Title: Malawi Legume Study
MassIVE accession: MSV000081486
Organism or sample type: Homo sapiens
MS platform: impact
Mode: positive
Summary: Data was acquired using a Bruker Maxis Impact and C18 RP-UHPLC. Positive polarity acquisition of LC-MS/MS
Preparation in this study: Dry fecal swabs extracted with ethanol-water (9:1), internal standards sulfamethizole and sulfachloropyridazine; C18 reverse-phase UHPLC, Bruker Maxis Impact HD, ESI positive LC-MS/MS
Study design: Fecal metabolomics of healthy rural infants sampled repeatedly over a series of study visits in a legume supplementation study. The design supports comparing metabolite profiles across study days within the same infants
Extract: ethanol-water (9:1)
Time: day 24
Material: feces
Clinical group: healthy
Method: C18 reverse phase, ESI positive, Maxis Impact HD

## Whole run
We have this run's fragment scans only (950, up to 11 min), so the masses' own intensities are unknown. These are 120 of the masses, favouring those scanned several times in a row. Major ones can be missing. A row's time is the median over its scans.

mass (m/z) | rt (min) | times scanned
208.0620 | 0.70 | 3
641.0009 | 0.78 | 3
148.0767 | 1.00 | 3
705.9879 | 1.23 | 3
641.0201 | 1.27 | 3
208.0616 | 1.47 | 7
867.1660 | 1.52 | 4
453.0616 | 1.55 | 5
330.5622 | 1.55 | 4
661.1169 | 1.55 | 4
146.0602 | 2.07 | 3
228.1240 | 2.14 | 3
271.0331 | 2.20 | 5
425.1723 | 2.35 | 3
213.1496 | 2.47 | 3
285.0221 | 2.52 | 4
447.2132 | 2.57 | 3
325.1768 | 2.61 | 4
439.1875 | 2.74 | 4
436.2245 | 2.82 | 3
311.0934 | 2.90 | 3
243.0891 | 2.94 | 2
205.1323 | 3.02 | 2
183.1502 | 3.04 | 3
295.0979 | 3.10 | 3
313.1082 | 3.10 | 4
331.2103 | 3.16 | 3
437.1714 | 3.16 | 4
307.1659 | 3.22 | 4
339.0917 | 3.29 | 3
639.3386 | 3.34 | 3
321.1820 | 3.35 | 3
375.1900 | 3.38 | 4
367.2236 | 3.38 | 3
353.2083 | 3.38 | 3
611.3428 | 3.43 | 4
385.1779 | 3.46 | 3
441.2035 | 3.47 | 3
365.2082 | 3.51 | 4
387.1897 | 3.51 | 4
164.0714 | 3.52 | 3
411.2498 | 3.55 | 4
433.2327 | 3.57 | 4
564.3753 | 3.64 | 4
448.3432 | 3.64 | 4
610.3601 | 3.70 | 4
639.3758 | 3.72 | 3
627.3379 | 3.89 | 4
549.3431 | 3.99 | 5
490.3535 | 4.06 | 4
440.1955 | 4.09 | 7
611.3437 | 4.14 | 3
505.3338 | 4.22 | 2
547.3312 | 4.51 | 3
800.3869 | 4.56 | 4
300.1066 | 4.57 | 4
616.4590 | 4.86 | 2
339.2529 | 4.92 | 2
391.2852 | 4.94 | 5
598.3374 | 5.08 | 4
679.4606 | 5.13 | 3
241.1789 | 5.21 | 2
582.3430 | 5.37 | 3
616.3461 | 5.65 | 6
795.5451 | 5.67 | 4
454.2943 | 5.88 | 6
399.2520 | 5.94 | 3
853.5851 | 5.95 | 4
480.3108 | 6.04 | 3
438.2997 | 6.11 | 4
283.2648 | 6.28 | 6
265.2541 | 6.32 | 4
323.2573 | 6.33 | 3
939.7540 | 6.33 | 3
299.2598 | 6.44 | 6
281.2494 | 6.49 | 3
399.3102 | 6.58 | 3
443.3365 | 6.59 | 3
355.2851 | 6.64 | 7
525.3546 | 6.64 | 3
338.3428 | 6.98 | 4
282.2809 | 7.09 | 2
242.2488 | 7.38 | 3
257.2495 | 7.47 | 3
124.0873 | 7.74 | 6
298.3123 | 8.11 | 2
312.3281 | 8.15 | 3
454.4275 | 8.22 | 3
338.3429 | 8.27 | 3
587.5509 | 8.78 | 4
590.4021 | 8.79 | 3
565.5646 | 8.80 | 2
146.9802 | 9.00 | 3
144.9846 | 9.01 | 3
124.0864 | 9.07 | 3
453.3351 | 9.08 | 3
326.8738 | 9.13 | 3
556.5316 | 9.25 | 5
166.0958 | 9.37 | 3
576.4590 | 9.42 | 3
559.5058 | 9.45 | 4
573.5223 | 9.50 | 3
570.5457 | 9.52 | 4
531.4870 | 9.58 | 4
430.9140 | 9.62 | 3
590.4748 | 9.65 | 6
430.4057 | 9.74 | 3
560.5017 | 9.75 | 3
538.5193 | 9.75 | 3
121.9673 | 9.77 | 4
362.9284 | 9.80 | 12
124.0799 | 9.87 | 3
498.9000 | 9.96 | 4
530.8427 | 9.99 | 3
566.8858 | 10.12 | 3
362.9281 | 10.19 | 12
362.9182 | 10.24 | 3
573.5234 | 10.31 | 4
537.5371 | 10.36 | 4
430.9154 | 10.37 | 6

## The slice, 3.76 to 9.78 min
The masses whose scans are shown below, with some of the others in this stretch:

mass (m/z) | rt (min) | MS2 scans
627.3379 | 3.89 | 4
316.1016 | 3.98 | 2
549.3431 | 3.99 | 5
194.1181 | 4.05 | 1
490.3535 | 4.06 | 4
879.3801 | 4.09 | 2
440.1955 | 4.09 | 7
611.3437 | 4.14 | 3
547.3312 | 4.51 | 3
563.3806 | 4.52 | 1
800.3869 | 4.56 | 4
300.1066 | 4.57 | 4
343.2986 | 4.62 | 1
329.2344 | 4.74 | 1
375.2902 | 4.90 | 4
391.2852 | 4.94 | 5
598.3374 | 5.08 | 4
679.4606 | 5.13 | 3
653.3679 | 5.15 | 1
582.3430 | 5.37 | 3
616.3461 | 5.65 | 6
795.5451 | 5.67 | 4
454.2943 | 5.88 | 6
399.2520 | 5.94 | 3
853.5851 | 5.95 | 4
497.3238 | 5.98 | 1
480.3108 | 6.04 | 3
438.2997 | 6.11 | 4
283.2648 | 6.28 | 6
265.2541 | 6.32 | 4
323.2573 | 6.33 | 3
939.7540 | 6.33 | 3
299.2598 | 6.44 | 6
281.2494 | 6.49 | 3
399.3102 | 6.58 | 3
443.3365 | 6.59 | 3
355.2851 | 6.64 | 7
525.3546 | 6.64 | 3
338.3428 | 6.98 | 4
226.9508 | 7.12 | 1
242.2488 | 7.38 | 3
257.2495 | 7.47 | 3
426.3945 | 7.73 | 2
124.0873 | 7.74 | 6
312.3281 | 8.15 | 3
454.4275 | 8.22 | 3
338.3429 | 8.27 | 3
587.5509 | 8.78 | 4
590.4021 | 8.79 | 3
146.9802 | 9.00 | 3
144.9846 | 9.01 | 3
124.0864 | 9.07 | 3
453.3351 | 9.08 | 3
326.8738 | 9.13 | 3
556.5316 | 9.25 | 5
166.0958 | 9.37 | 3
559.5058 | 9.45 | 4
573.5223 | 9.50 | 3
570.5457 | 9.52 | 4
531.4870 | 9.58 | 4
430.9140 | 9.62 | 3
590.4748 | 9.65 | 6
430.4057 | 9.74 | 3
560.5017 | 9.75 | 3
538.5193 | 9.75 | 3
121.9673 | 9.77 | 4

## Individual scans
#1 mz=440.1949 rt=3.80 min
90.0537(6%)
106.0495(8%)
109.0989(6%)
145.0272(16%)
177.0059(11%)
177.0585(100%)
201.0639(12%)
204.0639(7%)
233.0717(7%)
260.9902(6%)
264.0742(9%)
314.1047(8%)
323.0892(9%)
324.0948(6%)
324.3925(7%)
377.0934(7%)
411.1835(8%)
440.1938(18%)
Ion formula probably C21H30NO9+. A better scan would help confirm this.
Annotated peaks:
- 440.1938 C21H30NO9+ (precursor)
- 323.0892 C19H15O5+
- 106.0495 C3H8NO3+

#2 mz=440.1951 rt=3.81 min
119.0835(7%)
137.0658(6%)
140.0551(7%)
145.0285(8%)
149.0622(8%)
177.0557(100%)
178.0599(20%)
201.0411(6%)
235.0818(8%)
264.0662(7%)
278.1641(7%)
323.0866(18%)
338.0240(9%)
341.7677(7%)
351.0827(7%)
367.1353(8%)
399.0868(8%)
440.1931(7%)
Ion formula probably C21H30NO9+. A better scan would help confirm this.
Annotated peaks:
- 440.1931 C21H30NO9+ (precursor)
- 235.0818 C9H15O7+
- 177.0557 C10H9O3+
- 145.0285 C9H5O2+
- 140.0551 C3H10NO5+

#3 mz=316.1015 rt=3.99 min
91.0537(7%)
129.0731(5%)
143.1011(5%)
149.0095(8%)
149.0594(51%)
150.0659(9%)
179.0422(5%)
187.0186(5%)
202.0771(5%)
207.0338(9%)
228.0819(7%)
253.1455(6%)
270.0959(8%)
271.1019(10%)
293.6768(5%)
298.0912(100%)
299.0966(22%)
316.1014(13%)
Mass differences fit H2O to 298.0912. Formula candidates: C17H18NO3S+, score 0.36. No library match.

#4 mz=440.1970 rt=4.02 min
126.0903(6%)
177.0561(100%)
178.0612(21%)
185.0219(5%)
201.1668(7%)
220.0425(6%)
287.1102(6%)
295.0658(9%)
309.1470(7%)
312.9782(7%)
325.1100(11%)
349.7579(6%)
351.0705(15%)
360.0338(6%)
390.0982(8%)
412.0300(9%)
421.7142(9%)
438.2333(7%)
Ion formula probably C27H26N3O3+.
Annotated peaks:
- 177.0561 C10H9O3+
- 126.0903 C7H12NO+

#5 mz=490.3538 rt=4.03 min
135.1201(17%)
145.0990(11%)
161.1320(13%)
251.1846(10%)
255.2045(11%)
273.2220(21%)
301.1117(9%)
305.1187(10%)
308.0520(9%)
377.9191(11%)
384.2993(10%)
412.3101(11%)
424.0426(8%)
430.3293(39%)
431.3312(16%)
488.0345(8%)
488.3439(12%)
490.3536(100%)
Ion formula probably C29H48NO5+.

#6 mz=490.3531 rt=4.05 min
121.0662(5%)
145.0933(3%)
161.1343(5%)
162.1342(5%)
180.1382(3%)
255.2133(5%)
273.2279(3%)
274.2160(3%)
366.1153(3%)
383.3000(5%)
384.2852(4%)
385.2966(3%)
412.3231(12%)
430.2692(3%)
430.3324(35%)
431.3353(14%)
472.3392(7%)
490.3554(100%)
Ion formula probably C29H48NO5+. A better scan would help confirm this.
Annotated peaks:
- 490.3554 C29H48NO5+ (precursor)
- 472.3392 C29H46NO4+ loss of H2O
- 430.3324 C27H44NO3+ loss of C2H4O2
- 412.3231 C27H42NO2+ loss of C2H6O3
- 385.2966 C22H41O5+
- 274.2160 C18H28NO+
- 180.1382 C11H18NO+

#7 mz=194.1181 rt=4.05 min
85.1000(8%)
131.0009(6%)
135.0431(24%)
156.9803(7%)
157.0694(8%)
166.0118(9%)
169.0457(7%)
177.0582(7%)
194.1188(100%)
Ion formula probably C11H16NO2+.

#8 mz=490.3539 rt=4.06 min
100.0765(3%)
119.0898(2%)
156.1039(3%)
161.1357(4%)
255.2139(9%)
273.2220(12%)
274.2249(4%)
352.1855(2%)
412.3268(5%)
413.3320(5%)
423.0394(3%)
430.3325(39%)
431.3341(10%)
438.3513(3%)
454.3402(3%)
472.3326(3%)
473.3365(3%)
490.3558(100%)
Ion formula probably C29H48NO5+. Class: Steroids and steroid derivatives.
Annotated peaks:
- 490.3558 C29H48NO5+ (precursor)
- 430.3325 C27H44NO3+ loss of C2H4O2
- 273.2220 C19H29O+
- 100.0765 C5H10NO+

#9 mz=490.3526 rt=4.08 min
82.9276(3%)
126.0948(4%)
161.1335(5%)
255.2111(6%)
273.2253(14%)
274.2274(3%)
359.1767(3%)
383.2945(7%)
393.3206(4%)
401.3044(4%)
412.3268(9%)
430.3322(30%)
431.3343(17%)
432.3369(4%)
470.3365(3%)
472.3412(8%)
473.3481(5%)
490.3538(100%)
Ion formula C29H48NO5+; adduct and structure open. A better scan would help confirm this.
Annotated peaks:
- 490.3538 C29H48NO5+ (precursor)
- 472.3412 C29H46NO4+ loss of H2O
- 430.3322 C27H44NO3+ loss of C2H4O2
- 401.3044 C26H41O3+ loss of C3H7NO2
- 383.2945 C26H39O2+
- 255.2111 C19H27+
- 161.1335 C12H17+

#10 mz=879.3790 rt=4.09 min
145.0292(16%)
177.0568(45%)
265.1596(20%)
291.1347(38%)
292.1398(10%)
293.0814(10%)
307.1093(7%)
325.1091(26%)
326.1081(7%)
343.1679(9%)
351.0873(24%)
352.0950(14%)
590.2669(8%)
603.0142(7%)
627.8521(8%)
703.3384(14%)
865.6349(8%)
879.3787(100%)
Ion C48H55N4O12+, likely [M+H]+ of C48H54N4O12; structure open. A better scan would help confirm this.
Annotated peaks:
- 879.3787 C48H55N4O12+ (precursor)
- 326.1081 C11H20NO10+
- 291.1347 C15H19N2O4+
- 265.1596 C19H21O+
- 145.0292 C9H5O2+

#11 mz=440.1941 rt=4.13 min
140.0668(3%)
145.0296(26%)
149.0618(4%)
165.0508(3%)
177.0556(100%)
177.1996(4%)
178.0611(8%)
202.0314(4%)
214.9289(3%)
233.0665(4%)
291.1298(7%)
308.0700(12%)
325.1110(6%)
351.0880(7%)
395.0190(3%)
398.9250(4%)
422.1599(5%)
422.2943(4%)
Ion formula probably C21H30NO9+. A better scan would help confirm this.
Annotated peaks:
- 177.0556 C10H9O3+
- 145.0296 C9H5O2+

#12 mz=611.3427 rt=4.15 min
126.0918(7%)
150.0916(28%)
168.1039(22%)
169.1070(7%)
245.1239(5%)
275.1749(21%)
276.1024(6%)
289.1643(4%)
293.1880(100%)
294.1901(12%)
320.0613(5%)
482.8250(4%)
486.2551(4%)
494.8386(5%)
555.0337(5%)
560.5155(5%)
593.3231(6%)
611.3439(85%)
Ion C33H47N4O7+, likely [M+H]+ of C33H46N4O7; structure open. A better scan would help confirm this.
Annotated peaks:
- 611.3439 C33H47N4O7+ (precursor)
- 276.1024 C18H14NO2+
- 275.1749 C16H23N2O2+
- 245.1239 C9H17N4O4+
- 150.0916 C9H12NO+
- 126.0918 C7H12NO+

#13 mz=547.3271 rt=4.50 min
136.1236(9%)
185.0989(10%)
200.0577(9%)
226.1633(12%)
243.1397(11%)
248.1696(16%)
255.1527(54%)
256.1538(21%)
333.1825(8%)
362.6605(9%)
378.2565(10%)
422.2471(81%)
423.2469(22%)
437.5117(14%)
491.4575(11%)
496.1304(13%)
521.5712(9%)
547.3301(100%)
Ion formula probably C32H43N4O4+. A better scan would help confirm this.

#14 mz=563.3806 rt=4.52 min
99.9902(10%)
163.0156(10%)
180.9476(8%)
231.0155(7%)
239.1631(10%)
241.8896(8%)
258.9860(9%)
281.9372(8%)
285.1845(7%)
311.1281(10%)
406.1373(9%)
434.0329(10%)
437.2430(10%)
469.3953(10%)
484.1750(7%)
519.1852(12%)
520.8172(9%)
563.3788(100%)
Ion formula probably C27H56NaO10+. This ion alone may not settle the call.

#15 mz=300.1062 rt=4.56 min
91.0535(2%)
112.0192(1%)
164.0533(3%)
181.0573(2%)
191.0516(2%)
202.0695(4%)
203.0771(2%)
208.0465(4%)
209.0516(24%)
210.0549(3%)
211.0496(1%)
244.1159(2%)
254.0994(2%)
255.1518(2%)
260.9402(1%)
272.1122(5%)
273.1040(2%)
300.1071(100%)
Mass differences fit CO to 272.1122. Formula candidates: C17H18NO2S+, score 0.58; C11H19NNaO7+, score 0.18. Top candidate: [M+H]+ of C17H17NO2S. Assuming C17H18NO2S+: assigned ions: 272.1122 C16H18NOS+, 254.0994 C16H16NS+, 244.1159 C15H18NS+, 202.0695 C12H12NS+, 191.0516 C11H11OS+, 164.0533 C9H10NS+, 91.0535 C7H7+. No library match.

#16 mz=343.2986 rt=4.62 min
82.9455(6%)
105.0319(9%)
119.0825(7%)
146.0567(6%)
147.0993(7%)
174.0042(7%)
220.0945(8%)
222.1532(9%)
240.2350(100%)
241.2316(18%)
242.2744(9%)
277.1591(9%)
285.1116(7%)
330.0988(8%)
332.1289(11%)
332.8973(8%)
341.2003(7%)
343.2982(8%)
Ion formula C19H39N2O3+; adduct and structure open. A better scan would help confirm this. Much of the strong signal is not assigned to this ion.

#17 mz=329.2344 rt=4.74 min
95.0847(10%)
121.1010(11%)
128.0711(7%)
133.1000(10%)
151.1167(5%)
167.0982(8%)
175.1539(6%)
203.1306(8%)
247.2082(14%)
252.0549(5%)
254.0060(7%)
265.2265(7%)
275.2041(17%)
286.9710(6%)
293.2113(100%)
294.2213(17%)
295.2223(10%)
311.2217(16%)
Ion formula probably C18H33O5+.
Annotated peaks:
- 311.2217 C18H31O4+ loss of H2O
- 293.2113 C18H29O3+ loss of 2 H2O
- 133.1000 C10H13+
- 121.1010 C9H13+
- 95.0847 C7H11+

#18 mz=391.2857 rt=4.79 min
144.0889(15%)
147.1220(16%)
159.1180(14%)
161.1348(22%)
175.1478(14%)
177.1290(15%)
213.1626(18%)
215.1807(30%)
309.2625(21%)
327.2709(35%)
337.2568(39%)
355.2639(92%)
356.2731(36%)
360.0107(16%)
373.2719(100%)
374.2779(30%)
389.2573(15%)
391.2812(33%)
Ion formula C24H39O4+; adduct and structure open. Class: Steroids and steroid derivatives.
Annotated peaks:
- 391.2812 C24H39O4+ (precursor)
- 373.2719 C24H37O3+ loss of H2O
- 355.2639 C24H35O2+ loss of 2 H2O
- 327.2709 C23H35O+ loss of CH2O2 + H2O
- 215.1807 C16H23+
- 213.1626 C16H21+
- 175.1478 C13H19+
- 159.1180 C12H15+
Candidates for C24H38O4 [M+H]+, with the chance of each:
- 3a,7k-chenodeoxy-cholic-acid, CC(CCC(=O)O)C1CCC2C3C(=O)CC4CC(O)CCC4(C)C3CCC12C: 7%
- CC(CCC(=O)O)C1CCC2C3CC(=O)C4CC(O)CCC4(C)C3CCC12C: 4%
- 3beta-Hydroxy-11-oxo-5beta-cholan-24-oic Acid, CC(CCC(=O)O)C1CCC2C3CCC4CC(O)CCC4(C)C3C(=O)CC12C: 4%
- 12-Ketolithocholic acid, CC(CCC(=O)O)C1CCC2C3CCC4CC(O)CCC4(C)C3CC(=O)C12C: 3%
- not listed: 82%

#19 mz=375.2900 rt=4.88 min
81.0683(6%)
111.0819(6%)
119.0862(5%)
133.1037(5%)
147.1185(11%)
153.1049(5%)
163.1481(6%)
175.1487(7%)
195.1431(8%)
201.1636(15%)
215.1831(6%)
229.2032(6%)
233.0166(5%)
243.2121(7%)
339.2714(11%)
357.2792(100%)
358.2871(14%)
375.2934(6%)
Ion formula C24H39O3+; adduct and structure open. Class: Steroids and steroid derivatives.
Annotated peaks:
- 375.2934 C24H39O3+ (precursor)
- 357.2792 C24H37O2+ loss of H2O
- 243.2121 C18H27+
- 201.1636 C15H21+
- 175.1487 C13H19+
- 163.1481 C12H19+
- 119.0862 C9H11+

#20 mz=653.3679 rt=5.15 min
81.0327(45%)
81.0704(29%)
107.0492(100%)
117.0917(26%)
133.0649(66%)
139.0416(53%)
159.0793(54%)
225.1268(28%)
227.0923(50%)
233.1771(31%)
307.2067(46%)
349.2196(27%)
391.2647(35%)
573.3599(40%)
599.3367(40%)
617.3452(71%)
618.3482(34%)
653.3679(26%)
Mass differences fit 2 H2O to 617.3452, 3 H2O to 599.3367. By mass alone: 81.0704 C6H9+. Formula candidates: C33H53N2O11+, score 0.10. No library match.

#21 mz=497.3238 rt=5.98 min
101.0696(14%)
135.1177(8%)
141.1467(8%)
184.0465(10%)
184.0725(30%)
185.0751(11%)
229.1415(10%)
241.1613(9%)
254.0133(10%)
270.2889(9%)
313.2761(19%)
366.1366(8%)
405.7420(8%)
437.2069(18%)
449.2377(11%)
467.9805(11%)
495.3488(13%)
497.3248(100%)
By mass alone: 135.1177 C10H15+. Formula: undetermined. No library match.

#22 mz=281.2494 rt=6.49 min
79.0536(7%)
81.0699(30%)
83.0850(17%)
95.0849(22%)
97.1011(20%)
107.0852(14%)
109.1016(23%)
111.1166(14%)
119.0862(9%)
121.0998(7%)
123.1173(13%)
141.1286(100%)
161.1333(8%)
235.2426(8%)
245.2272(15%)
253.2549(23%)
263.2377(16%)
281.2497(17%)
Ion formula C18H33O2+; adduct and structure open.
Annotated peaks:
- 281.2497 C18H33O2+ (precursor)
- 263.2377 C18H31O+ loss of H2O
- 245.2272 C18H29+ loss of 2 H2O
- 235.2426 C17H31+ loss of CH2O2
- 141.1286 C9H17O+
- 123.1173 C9H15+
- 119.0862 C9H11+
- 111.1166 C8H15+
- 109.1016 C8H13+
- 107.0852 C8H11+
- 97.1011 C7H13+
- 95.0849 C7H11+
- 83.0850 C6H11+
- 81.0699 C6H9+
- 79.0536 C6H7+

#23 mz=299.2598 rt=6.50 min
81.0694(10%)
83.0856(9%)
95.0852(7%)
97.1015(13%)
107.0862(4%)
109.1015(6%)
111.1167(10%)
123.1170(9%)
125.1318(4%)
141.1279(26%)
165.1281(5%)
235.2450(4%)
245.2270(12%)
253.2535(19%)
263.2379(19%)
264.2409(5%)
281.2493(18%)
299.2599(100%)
Ion C18H35O3+, likely [M+H]+ of C18H34O3; structure open. Class: Fatty Acyls.
Annotated peaks:
- 299.2599 C18H35O3+ (precursor)
- 281.2493 C18H33O2+ loss of H2O
- 263.2379 C18H31O+ loss of 2 H2O
- 253.2535 C17H33O+ loss of CH2O2
- 245.2270 C18H29+ loss of 3 H2O
- 141.1279 C9H17O+
- 125.1318 C9H17+
- 123.1170 C9H15+
- 111.1167 C8H15+
- 109.1015 C8H13+
- 107.0862 C8H11+
- 97.1015 C7H13+
- 95.0852 C7H11+
- 83.0856 C6H11+
- 81.0694 C6H9+
Candidates for C18H34O3 [M+H]+, with the chance of each:
- 10-Oxooctadecanoic acid, CCCCCCCCC(=O)CCCCCCCCC(=O)O: 26%
- FA 18:1+1O, CCCCCCCCC1OC1CCCCCCCC(=O)O: 5%
- not listed: 69%

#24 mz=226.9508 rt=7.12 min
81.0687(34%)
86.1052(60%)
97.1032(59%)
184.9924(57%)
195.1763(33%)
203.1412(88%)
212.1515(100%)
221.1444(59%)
Reads as salt cluster ion. A better scan would help confirm this.

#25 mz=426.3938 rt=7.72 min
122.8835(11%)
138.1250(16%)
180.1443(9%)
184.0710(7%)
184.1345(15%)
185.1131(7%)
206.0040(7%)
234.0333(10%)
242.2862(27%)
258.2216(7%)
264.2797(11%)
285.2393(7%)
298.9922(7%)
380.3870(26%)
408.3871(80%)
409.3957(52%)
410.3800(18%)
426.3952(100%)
Ion formula C26H52NO3+; adduct and structure open.
Annotated peaks:
- 426.3952 C26H52NO3+ (precursor)
- 408.3871 C26H50NO2+ loss of H2O
- 380.3870 C25H50NO+ loss of CH2O2
- 242.2862 C16H36N+
- 184.1345 C10H18NO2+

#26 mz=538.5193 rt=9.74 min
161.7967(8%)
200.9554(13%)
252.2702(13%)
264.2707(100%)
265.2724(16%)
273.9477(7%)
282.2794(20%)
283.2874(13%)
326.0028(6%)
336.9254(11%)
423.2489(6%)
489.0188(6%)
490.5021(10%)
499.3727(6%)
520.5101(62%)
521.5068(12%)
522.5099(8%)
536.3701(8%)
ceramide; Cer 18:1;O2/16:0; C34H67NO3; [M+H]+.
Annotated peaks:
- 520.5101 C34H66NO2+ loss of H2O
- 490.5021 C33H64NO+ loss of CH4O2
- 282.2794 C18H36NO+
- 264.2707 C18H34N+
- 252.2702 C17H34N+

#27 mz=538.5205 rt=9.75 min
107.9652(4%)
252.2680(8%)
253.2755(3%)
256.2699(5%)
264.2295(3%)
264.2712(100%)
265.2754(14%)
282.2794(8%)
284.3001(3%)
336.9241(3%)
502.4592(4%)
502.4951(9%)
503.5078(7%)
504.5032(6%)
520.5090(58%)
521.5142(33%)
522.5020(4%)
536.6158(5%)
[M+H]+ of Cer 18:1;O2/16:0, C34H67NO3 (rule-based lipid annotation).
Annotated peaks:
- 520.5090 C34H66NO2+ loss of H2O
- 502.4951 C34H64NO+ loss of 2 H2O
- 282.2794 C18H36NO+
- 252.2680 C17H34N+

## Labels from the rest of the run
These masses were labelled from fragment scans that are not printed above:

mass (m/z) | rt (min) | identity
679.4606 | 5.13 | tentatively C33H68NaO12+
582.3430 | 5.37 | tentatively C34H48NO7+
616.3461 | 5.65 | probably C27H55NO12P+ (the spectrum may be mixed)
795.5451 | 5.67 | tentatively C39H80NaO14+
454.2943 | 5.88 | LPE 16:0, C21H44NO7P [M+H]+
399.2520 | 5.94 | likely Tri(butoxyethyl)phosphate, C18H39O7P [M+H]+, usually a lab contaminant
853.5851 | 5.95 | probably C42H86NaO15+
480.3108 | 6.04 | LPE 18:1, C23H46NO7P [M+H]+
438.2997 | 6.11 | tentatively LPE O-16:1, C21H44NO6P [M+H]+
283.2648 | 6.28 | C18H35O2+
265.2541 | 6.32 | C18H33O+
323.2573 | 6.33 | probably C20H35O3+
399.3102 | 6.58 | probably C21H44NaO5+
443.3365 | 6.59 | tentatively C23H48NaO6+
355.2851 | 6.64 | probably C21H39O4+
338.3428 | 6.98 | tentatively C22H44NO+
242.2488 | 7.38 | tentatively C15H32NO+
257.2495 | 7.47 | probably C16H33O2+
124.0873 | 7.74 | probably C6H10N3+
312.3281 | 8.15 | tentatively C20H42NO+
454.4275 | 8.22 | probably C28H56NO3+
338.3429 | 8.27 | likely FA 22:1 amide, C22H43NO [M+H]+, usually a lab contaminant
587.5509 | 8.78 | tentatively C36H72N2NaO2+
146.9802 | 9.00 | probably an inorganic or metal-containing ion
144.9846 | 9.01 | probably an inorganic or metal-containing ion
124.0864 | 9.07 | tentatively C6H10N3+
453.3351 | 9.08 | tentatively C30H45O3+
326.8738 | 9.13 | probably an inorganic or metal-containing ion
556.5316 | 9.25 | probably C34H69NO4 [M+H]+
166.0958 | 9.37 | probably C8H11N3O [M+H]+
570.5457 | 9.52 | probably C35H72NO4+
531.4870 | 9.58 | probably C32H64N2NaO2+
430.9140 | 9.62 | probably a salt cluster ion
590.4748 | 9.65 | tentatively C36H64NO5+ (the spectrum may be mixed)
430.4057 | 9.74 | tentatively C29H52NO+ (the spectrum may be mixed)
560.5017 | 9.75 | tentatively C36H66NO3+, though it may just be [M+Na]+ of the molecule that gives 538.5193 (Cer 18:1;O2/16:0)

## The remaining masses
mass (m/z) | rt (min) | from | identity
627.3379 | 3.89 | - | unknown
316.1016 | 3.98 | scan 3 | unknown
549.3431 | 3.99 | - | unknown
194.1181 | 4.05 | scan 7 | tentatively C11H16NO2+
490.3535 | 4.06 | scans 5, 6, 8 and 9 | tentatively C29H48NO5+
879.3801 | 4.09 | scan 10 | probably C48H54N4O12 [M+H]+
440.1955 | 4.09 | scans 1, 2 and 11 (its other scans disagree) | tentatively C21H30NO9+
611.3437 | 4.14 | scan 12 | probably C33H46N4O7 [M+H]+
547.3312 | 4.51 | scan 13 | tentatively C32H43N4O4+
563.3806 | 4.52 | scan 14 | tentatively C27H56NaO10+
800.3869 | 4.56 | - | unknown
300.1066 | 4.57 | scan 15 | unknown
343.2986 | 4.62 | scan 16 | probably C19H39N2O3+ (the spectrum may be mixed)
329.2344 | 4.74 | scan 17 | tentatively C18H33O5+
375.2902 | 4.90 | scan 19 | C24H39O3+
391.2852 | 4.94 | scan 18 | C24H39O4+
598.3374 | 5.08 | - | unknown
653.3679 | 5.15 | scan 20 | unknown
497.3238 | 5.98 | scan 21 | unknown
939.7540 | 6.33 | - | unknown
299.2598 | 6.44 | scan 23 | probably C18H34O3 [M+H]+
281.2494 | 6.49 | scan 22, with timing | probably [M+H-H2O]+ of the molecule that gives 299.2598 (C18H34O3)
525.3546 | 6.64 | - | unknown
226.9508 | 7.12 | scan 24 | probably a salt cluster ion
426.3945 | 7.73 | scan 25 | C26H52NO3+
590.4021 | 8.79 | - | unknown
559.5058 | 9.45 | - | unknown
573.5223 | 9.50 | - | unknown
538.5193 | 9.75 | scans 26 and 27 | Cer 18:1;O2/16:0, C34H67NO3 [M+H]+
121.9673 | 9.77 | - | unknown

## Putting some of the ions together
- At 6.44 min, 2 masses probably come from one molecule, C18H34O3: 299.2598 [M+H]+ and 281.2494 [M+H-H2O]+.